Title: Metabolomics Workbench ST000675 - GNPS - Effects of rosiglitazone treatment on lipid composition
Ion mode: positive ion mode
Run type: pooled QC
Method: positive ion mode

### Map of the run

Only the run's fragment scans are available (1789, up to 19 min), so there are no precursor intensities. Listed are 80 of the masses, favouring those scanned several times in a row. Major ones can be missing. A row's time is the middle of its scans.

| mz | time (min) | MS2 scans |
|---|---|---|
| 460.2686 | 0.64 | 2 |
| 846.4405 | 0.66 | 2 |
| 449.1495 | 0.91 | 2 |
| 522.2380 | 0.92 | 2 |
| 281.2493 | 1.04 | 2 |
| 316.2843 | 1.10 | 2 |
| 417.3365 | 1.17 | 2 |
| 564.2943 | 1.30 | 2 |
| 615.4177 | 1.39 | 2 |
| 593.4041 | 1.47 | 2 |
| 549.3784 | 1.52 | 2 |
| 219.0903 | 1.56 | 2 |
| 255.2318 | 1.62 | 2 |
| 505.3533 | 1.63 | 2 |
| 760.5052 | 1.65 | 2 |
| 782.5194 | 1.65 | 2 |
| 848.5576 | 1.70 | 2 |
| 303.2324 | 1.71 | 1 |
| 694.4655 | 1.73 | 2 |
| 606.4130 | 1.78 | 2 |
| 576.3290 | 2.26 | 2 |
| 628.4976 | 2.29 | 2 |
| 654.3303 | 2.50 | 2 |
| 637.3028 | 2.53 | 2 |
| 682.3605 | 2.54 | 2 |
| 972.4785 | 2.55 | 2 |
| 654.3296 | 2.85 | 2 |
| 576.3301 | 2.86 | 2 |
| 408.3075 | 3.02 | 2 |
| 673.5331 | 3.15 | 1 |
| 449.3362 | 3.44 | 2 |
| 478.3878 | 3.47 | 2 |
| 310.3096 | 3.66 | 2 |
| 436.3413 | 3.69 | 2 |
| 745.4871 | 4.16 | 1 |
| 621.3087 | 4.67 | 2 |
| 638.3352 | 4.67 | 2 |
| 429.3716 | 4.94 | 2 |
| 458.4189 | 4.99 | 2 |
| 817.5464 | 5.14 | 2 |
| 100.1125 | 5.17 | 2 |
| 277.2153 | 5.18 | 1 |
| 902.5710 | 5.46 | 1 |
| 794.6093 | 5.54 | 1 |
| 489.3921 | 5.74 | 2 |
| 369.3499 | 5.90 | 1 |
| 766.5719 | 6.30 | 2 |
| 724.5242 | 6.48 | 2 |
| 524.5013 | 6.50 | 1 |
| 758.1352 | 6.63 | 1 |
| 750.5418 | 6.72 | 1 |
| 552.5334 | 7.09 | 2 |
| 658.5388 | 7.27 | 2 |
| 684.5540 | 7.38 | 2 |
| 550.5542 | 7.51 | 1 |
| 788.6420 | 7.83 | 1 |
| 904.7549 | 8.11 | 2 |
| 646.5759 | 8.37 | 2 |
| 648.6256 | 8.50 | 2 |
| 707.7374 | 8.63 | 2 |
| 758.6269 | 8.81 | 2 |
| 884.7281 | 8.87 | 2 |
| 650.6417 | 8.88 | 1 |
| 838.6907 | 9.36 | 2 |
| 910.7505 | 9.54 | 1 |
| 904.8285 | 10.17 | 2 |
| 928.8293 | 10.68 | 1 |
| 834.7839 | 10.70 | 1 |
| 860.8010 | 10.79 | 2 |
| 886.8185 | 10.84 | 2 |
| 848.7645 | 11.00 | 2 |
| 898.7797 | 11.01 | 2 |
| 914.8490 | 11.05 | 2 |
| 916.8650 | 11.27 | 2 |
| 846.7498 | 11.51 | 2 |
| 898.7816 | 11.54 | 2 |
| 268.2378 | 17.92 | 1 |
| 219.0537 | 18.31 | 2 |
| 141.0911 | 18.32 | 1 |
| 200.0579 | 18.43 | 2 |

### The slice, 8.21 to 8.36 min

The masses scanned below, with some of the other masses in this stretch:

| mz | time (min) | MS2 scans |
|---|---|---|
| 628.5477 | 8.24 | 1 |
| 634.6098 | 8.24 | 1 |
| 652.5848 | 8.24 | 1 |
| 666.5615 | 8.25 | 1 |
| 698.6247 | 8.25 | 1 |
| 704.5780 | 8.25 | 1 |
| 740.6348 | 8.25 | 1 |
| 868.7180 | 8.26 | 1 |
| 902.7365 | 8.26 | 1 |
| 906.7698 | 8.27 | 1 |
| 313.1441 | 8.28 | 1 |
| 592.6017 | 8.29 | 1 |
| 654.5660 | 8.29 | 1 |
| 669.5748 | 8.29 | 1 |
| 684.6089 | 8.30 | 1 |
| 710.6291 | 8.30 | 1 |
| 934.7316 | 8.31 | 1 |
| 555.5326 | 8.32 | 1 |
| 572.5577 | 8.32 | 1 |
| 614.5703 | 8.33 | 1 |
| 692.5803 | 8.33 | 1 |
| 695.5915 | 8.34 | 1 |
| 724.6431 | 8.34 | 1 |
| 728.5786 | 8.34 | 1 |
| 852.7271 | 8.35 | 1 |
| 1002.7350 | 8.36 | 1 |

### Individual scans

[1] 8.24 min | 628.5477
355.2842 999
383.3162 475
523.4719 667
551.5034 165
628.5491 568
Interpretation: triacylglycerol; TG 34:0; C37H70O6; [M+NH4]+. Only the total of carbons and double bonds is known.
Assigned peaks: 355.2842 C21H39O4+; 383.3162 C23H43O4+; 523.4719 C33H63O4+; 551.5034 C35H67O4+ (C2H7NO2 lost)

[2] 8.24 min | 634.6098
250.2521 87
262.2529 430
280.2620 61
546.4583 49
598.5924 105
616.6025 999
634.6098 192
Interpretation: C41H80NO3+; most likely C41H79NO3 as [M+H]+. No structure assigned. Estimated probability 0.99.
Assigned peaks: 250.2521 C17H32N+; 262.2529 C18H32N+; 280.2620 C18H34NO+; 598.5924 C41H76NO+ (2 H2O lost); 616.6025 C41H78NO2+ (H2O lost); 634.6098 precursor

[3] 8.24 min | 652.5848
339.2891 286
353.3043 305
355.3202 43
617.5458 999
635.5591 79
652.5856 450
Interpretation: diacylglycerol; DG 18:1_19:1; C40H74O5; [M+NH4]+.
Assigned peaks: 339.2891 C21H39O3+; 353.3043 C22H41O3+; 355.3202 C22H43O3+; 635.5591 C40H75O5+ (NH3 lost); 652.5856 precursor

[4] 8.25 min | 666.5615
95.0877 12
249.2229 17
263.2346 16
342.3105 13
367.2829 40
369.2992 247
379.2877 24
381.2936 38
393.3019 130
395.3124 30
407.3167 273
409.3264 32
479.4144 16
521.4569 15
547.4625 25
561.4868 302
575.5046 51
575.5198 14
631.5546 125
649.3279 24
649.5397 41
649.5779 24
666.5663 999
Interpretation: Tentative composition C40H76NO6+. Estimated probability 0.82.
Assigned peaks: 367.2829 C22H39O4+; 369.2992 C22H41O4+; 393.3019 C24H41O4+; 407.3167 C25H43O4+; 521.4569 C33H61O4+; 561.4868 C36H65O4+; 575.5046 C37H67O4+ (C3H9NO2 lost); 631.5546 C40H73NO4+•; 649.5397 C40H73O6+ (NH3 lost); 666.5663 precursor

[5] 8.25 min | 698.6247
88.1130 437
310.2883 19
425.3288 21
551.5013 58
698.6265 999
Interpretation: Tentative composition C42H84NO6+. Estimated probability 0.74.
Assigned peaks: 551.5013 C35H67O4+; 698.6265 precursor

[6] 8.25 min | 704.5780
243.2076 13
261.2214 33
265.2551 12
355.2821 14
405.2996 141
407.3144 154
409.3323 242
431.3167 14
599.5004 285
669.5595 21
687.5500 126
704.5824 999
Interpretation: C43H78NO6+; most likely C43H74O6 as [M+NH4]+. No structure assigned. Estimated probability 0.96.
Assigned peaks: 261.2214 C18H29O+; 355.2821 C21H39O4+; 405.2996 C25H41O4+; 407.3144 C25H43O4+; 409.3323 C25H45O4+; 431.3167 C27H43O4+; 599.5004 C39H67O4+; 704.5824 precursor

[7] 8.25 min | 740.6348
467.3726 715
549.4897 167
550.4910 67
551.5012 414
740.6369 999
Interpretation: Tentative composition C44H86NO7+.
Assigned peaks: 467.3726 C28H51O5+; 549.4897 C35H65O4+; 551.5012 C35H67O4+; 740.6369 precursor

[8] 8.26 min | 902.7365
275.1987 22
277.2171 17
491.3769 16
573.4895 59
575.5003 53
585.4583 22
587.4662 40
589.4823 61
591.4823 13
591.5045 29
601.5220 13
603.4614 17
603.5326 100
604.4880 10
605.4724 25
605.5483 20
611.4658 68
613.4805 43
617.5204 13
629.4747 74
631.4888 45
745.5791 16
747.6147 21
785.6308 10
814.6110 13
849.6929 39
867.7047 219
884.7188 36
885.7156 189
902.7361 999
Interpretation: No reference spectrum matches. Formula: undetermined. Losses from the precursor: NH3 to 885.7156, H2O + NH3 to 867.7047.

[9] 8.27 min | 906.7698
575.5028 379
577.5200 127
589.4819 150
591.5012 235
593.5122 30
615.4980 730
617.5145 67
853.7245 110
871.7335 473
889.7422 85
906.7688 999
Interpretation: The ion is C55H104NO8+. Estimated probability 0.97. Class: Glycerolipids.
Assigned peaks: 575.5028 C37H67O4+; 577.5200 C37H69O4+; 589.4819 C37H65O5+; 591.5012 C37H67O5+; 593.5122 C37H69O5+; 617.5145 C39H69O5+; 853.7245 C55H97O6+ (2 H2O + NH3 lost); 871.7335 C55H99O7+ (H2O + NH3 lost); 906.7688 precursor

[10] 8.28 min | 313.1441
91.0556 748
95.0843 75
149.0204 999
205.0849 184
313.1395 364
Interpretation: Tentative composition C19H21O4+. This scan alone may not settle the call.

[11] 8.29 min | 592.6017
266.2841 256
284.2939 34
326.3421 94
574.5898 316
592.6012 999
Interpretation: The ion is C39H78NO2+. Estimated probability 1.00.
Assigned peaks: 266.2841 C18H36N+; 284.2939 C18H38NO+; 326.3421 C21H44NO+; 574.5898 C39H76NO+ (H2O lost); 592.6012 precursor

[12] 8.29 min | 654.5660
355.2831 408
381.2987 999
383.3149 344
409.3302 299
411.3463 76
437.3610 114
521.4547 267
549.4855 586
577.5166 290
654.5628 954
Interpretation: Level 3: TG 36:1 | C39H72O6 | [M+NH4]+.
Assigned peaks: 355.2831 C21H39O4+; 381.2987 C23H41O4+; 383.3149 C23H43O4+; 409.3302 C25H45O4+; 411.3463 C25H47O4+; 437.3610 C27H49O4+; 521.4547 C33H61O4+; 549.4855 C35H65O4+; 577.5166 C37H69O4+ (C2H7NO2 lost); 654.5628 precursor

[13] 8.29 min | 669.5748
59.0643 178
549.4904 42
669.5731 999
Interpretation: The ion is C39H77N2O6+. This ion alone may not settle the call.

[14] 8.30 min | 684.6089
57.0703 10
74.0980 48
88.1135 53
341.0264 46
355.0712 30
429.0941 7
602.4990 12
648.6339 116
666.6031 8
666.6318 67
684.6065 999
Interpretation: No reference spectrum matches. Formula: undetermined. Losses from the precursor: HCl to 648.6339. Fragments with one fitting formula: 57.0703 C4H9+.

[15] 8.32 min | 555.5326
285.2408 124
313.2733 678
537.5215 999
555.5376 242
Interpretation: The ion is C35H71O4+. Estimated probability 1.00. Class: Glycerolipids.
Assigned peaks: 285.2408 C17H33O3+; 313.2733 C19H37O3+; 537.5215 C35H69O3+ (H2O lost); 555.5376 precursor

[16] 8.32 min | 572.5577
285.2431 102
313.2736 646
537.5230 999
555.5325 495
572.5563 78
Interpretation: Tentative composition C35H74NO4+.
Assigned peaks: 285.2431 C17H33O3+; 313.2736 C19H37O3+; 537.5230 C35H69O3+ (H2O + NH3 lost); 555.5325 C35H71O4+ (NH3 lost); 572.5563 precursor

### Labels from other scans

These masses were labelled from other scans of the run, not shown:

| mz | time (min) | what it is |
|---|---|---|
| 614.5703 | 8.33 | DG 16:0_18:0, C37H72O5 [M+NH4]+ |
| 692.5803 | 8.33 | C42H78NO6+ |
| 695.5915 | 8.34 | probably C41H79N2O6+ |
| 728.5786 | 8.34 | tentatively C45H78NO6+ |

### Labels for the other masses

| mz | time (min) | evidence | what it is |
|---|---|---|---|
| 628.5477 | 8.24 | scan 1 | TG 34:0, C37H70O6 [M+NH4]+ |
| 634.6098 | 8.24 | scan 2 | probably C41H79NO3 [M+H]+ |
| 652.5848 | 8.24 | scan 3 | DG 18:1_19:1, C40H74O5 [M+NH4]+ |
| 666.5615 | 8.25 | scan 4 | tentatively C40H76NO6+ |
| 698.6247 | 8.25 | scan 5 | tentatively C42H84NO6+ |
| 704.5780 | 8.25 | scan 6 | probably C43H74O6 [M+NH4]+ |
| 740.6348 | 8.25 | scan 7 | tentatively C44H86NO7+ |
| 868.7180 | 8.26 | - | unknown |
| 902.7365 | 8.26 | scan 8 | unknown |
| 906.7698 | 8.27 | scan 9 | C55H104NO8+ |
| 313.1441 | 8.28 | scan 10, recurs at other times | tentatively C19H21O4+ (perhaps background, or a peak's tail) |
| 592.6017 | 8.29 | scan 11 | C39H78NO2+ |
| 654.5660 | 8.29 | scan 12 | TG 36:1, C39H72O6 [M+NH4]+ |
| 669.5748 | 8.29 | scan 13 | probably C39H77N2O6+ |
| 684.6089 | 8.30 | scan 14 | unknown |
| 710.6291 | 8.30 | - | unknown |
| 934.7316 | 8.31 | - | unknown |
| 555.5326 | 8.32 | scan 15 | C35H71O4+ |
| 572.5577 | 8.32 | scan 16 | tentatively C35H74NO4+ |
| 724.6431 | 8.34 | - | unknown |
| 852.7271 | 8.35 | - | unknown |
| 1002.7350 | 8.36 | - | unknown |